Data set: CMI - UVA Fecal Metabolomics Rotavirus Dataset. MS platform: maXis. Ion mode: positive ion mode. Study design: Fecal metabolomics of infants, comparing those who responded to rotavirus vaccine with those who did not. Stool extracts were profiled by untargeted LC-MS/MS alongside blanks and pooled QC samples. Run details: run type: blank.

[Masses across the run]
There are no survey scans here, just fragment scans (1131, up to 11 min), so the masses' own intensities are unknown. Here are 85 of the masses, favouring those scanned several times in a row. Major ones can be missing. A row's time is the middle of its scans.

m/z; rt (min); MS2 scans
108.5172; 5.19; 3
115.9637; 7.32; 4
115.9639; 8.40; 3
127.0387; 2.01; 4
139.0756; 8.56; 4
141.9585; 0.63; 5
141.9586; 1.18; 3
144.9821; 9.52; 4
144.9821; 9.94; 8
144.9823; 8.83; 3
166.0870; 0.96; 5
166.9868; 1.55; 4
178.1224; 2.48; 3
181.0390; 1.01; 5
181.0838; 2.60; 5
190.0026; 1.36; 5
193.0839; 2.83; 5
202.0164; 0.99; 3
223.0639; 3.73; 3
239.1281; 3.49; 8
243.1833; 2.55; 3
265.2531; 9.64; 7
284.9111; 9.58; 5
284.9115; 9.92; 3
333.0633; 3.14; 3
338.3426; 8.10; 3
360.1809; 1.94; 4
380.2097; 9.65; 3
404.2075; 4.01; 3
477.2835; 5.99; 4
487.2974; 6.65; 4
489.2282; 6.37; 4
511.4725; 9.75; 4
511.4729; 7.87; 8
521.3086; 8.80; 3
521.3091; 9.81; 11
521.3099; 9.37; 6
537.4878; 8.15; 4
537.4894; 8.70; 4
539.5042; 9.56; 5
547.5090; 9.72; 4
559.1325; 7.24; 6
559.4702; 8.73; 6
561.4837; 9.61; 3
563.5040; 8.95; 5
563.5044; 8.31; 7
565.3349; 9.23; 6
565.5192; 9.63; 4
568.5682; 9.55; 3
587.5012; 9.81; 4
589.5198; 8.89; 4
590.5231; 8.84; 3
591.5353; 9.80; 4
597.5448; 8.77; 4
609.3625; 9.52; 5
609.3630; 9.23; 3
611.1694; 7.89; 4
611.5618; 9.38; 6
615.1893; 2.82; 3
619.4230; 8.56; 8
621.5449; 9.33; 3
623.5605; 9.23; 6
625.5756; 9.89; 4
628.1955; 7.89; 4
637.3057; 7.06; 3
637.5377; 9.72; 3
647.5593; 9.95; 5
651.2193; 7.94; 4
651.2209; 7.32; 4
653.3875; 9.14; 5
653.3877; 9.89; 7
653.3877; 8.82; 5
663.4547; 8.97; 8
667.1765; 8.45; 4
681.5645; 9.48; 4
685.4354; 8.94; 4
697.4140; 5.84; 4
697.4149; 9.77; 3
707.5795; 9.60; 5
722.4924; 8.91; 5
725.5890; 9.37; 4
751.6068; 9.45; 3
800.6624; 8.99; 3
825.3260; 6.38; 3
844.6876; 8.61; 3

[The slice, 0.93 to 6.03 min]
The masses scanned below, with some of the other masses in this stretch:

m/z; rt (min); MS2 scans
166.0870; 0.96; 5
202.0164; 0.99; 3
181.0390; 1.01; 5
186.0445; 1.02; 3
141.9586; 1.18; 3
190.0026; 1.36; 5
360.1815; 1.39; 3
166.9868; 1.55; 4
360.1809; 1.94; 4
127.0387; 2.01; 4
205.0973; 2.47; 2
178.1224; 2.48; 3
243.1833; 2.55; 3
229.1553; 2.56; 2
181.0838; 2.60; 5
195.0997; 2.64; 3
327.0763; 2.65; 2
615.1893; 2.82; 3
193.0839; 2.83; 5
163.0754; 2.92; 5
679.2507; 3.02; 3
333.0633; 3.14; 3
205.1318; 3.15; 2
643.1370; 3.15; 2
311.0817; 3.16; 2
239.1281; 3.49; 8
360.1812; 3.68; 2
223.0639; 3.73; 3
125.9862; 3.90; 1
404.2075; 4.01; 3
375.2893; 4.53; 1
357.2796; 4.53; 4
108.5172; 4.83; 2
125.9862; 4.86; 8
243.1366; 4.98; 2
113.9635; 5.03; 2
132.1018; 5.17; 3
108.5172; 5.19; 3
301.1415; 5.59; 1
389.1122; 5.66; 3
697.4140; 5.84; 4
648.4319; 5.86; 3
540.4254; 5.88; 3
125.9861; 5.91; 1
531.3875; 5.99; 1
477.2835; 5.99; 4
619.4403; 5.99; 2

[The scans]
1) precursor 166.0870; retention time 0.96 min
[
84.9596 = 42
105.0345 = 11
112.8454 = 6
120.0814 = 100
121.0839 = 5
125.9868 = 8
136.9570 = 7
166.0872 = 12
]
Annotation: Likely formula C9H11NO2 ([M+H]+, ion C9H12NO2+).
Assigned peaks:
- 105.0345 C7H5O+ loss of C2H7NO
- 120.0814 C8H10N+ loss of CH2O2
- 166.0872 C9H12NO2+ precursor
Chance of each structure for C9H11NO2 [M+H]+:
- Phenylalanine, NC(Cc1ccccc1)C(=O)O (0.32)
- not listed (0.68)

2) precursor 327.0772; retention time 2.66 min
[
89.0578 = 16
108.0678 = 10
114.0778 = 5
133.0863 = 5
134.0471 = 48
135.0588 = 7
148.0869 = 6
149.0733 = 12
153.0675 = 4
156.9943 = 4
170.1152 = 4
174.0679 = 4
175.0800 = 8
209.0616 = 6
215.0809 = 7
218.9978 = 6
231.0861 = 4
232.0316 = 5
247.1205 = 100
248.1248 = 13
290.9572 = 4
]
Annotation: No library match. Candidate ion formulas, none certain: C12H15N4O5S+ 0.25. Precursor loses SO3 to 247.1205. Small ions: 148.0869 C8H10N3+.

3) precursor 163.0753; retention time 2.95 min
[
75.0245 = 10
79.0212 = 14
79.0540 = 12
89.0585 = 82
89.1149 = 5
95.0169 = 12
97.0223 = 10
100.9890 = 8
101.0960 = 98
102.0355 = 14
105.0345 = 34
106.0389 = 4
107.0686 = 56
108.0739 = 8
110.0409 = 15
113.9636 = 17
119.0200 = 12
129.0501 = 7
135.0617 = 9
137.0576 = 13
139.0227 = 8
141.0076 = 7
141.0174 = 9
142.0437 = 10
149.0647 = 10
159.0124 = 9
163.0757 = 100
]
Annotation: Tentative composition C10H11O2+. This scan alone may not settle the call.

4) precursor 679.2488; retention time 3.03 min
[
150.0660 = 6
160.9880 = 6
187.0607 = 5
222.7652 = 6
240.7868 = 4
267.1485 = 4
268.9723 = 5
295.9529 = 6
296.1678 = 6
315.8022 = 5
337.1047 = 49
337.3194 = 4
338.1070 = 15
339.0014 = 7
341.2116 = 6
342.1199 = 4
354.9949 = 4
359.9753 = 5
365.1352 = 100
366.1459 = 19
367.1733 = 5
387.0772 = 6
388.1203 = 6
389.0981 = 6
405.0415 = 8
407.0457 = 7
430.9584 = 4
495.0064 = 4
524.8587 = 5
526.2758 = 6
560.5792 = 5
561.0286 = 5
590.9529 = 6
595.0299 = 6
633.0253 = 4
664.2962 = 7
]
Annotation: Tentative composition C35H35N8O5S+.
Assigned peaks:
- 150.0660 C7H8N3O+
- 342.1199 C16H16N5O4+
Chance of each structure for C35H34N8O5S [M+H]+:
- [C-]#[N+]C(=Cc1cc2c(s1)-c1ccc(N(C)CCOC(=O)NCc3ccc(COc4nc(N)nc5nc[nH]c45)cc3)cc1C2(C)C)C(=O)OC (0.15)
- COC(=O)C(C#N)=Cc1cc2c(s1)-c1ccc(N(C)CCOC(=O)NCc3ccc(COc4nc(N)nc5nc[nH]c45)cc3)cc1C2(C)C (0.07)
- not listed (0.78)

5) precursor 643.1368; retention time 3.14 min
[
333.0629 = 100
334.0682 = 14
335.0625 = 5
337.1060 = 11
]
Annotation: The ion is C24H28N8NaO8S2+.

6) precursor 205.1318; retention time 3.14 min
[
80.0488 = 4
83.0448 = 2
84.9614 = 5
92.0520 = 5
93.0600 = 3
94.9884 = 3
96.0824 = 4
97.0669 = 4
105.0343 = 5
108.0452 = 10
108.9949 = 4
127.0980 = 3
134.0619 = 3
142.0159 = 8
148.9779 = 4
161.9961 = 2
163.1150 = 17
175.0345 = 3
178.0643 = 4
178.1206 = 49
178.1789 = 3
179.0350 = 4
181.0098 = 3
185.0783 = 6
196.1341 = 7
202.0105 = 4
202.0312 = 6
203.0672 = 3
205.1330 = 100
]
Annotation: Likely formula C10H18N2O ([M+Na]+, ion C10H18N2NaO+). Another ion of the same compound would help confirm this.
Assigned peaks:
- 80.0488 C5H6N+
- 105.0343 C7H5O+
- 108.0452 C6H6NO+
- 178.1206 C9H17NNaO+ loss of HCN
- 205.1330 C10H18N2NaO+ precursor

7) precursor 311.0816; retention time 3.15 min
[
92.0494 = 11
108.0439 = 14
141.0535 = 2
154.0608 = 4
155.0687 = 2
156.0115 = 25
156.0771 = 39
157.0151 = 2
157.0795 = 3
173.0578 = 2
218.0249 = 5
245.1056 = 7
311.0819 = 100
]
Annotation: Level 2: Sulfadimethoxine | C12H14N4O4S | [M+H]+ | COc1cc(NS(=O)(=O)c2ccc(N)cc2)nc(OC)n1 Alternative with the same formula: Sulfadoxine (COc1ncnc(NS(=O)(=O)c2ccc(N)cc2)c1OC). (Benzene and substituted derivatives).
Assigned peaks:
- 92.0494 C6H6N+
- 108.0439 C6H6NO+
- 154.0608 C6H8N3O2+
- 156.0115 C6H6NO2S+
- 156.0771 C6H10N3O2+
- 311.0819 C12H15N4O4S+ precursor

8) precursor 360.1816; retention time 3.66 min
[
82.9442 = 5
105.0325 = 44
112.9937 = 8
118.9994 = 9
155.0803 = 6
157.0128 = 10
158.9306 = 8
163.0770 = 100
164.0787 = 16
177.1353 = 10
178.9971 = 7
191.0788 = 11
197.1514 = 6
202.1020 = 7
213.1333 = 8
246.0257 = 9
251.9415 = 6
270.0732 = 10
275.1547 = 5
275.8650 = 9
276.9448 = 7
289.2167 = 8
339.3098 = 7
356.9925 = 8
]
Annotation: The ion is C20H26NO5+.

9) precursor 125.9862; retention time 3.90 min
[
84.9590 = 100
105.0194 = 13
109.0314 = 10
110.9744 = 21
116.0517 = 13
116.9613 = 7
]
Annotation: Reads as inorganic or metal-containing ion.

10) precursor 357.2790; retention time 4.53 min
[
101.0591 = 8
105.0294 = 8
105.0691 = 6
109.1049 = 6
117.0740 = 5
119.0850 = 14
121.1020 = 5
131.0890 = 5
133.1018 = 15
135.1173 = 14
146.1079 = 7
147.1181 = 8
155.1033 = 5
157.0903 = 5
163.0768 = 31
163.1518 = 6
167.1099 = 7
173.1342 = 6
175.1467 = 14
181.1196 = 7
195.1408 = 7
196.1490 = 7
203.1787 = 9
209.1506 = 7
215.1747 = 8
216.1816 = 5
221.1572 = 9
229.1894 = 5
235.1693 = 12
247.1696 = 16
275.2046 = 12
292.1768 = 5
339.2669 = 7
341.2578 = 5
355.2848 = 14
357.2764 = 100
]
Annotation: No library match. Formula: undetermined. Precursor loses H2O to 339.2669. Small ions: 147.1181 C11H15+, 135.1173 C10H15+, 133.1018 C10H13+, 121.1020 C9H13+, 119.0850 C9H11+.

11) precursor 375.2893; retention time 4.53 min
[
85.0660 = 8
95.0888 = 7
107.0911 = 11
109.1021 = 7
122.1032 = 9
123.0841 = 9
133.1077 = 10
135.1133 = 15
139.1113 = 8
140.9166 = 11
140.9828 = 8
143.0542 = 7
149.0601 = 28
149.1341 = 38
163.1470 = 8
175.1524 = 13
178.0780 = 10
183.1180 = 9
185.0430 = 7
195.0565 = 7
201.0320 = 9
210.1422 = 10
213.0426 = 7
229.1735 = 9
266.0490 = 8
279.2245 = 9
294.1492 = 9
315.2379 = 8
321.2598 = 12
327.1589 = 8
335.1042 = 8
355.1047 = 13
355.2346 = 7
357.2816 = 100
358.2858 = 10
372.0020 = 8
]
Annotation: Tentative composition C24H39O3+.
Assigned peaks:
- 85.0660 C5H9O+
- 109.1021 C8H13+
- 139.1113 C9H15O+
- 149.0601 C9H9O2+
- 183.1180 C14H15+
- 321.2598 C24H33+ loss of 3 H2O
- 357.2816 C24H37O2+ loss of H2O

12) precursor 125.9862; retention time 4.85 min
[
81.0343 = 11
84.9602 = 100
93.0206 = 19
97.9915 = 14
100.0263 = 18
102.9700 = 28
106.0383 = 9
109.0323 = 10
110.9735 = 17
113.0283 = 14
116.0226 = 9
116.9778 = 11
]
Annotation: Reads as inorganic or metal-containing ion. This scan alone may not settle the call.

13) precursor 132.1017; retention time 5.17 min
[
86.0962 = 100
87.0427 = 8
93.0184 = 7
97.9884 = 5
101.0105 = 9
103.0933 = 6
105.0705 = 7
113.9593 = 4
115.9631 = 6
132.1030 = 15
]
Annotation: Likely formula C6H13NO2 ([M+H]+, ion C6H14NO2+). Class: Carboxylic acids and derivatives.
Assigned peaks:
- 86.0962 C5H12N+ loss of CH2O2
- 132.1030 C6H14NO2+ precursor
Chance of each structure for C6H13NO2 [M+H]+:
- Isoleucine, CCC(C)C(N)C(=O)O (0.11)
- not listed (0.89)

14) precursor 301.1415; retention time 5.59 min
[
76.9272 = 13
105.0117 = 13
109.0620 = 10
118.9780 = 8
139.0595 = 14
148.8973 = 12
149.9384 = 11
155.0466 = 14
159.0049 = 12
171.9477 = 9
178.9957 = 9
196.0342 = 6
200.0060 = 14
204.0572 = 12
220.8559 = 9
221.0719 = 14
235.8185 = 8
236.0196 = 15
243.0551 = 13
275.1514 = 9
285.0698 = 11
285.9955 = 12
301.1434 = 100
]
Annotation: The ion is C16H22NaO4+. Another ion of the same compound would help confirm this. Some main peaks are unassigned, so the spectrum may be mixed.

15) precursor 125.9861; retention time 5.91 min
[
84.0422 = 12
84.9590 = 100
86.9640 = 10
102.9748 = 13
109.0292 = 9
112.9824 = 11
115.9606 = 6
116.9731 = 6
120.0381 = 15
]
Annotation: Reads as calcium adduct ion (CaC3H4NO2+).

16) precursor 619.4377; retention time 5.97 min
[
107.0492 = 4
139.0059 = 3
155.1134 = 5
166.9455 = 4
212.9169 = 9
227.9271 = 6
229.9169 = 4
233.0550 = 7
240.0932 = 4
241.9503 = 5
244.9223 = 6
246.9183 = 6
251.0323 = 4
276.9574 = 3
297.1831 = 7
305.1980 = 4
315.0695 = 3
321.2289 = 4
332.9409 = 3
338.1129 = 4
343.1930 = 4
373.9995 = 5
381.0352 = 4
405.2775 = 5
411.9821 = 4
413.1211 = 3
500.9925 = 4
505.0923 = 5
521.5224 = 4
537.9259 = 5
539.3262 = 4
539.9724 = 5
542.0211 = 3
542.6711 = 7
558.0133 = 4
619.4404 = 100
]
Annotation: Tentative composition C31H64NaO10+. Another ion of the same compound would help confirm this.

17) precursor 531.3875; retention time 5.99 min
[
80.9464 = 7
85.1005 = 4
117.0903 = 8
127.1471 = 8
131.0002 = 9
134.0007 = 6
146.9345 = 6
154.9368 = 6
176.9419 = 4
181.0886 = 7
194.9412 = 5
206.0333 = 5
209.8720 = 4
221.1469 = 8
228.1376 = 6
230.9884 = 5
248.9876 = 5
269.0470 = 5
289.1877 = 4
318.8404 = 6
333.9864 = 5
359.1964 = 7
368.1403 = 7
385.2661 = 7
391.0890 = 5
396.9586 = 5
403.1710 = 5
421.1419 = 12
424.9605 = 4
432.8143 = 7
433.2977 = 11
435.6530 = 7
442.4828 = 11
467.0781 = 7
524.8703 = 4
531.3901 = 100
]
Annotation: Tentative composition C27H56NaO8+. Another ion of the same compound would help confirm this.

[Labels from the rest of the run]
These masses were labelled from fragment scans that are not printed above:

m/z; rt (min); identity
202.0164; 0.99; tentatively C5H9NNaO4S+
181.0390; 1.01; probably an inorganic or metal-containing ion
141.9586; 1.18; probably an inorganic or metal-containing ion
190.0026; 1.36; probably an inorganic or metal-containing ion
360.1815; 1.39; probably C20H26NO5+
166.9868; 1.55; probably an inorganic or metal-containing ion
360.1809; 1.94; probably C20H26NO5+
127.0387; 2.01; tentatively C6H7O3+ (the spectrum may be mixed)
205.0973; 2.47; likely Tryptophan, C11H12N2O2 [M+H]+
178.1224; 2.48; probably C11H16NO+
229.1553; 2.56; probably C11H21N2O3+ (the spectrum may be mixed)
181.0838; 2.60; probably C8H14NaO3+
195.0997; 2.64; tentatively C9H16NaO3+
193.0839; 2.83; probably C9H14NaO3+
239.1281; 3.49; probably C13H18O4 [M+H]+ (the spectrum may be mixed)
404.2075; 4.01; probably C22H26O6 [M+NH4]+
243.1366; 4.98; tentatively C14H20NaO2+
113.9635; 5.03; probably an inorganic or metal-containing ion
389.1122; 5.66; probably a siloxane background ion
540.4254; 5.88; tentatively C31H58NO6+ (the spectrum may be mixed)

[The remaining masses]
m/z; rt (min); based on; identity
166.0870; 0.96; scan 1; probably C9H11NO2 [M+H]+
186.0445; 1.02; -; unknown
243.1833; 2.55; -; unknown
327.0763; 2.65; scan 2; unknown
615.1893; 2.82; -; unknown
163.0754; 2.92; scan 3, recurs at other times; tentatively C10H11O2+ (perhaps background, or a peak's tail)
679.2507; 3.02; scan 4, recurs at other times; tentatively C35H35N8O5S+ (perhaps background, or a peak's tail)
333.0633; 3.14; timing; probably [M+Na]+ of the molecule that gives 311.0817 (putatively Sulfadimethoxine or an isomer), often an added standard
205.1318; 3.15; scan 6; probably C10H18N2O [M+Na]+
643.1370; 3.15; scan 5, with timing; probably [2M+Na]+ of the molecule that gives 311.0817 (putatively Sulfadimethoxine or an isomer), often an added standard
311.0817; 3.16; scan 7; putatively Sulfadimethoxine or an isomer, C12H14N4O4S [M+H]+, often an added standard
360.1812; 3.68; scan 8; probably C20H26NO5+
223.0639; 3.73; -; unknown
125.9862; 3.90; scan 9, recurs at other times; probably an inorganic or metal-containing ion (perhaps background, or a peak's tail)
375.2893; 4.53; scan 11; tentatively C24H39O3+
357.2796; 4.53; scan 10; unknown
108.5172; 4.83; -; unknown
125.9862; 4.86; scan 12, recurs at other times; probably an inorganic or metal-containing ion (perhaps background, or a peak's tail)
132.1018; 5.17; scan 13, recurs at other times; probably C6H13NO2 [M+H]+ (perhaps background, or a peak's tail)
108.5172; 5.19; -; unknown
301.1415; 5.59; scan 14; probably C16H22NaO4+ (the spectrum may be mixed)
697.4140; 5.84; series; likely an ethoxylated polymer, one of a series with steps of C2H4O
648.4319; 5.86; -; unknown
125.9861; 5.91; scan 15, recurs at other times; probably a calcium adduct ion (perhaps background, or a peak's tail)
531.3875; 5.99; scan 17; tentatively C27H56NaO8+
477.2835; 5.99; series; likely an ethoxylated polymer, one of a series with steps of C2H4O
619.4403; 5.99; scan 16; tentatively C31H64NaO10+

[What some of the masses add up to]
- At 3.16 min, 3 masses probably come from one molecule, putatively Sulfadimethoxine or an isomer (C12H14N4O4S), often an added standard: 311.0817 [M+H]+, 333.0633 [M+Na]+ and 643.1370 [2M+Na]+.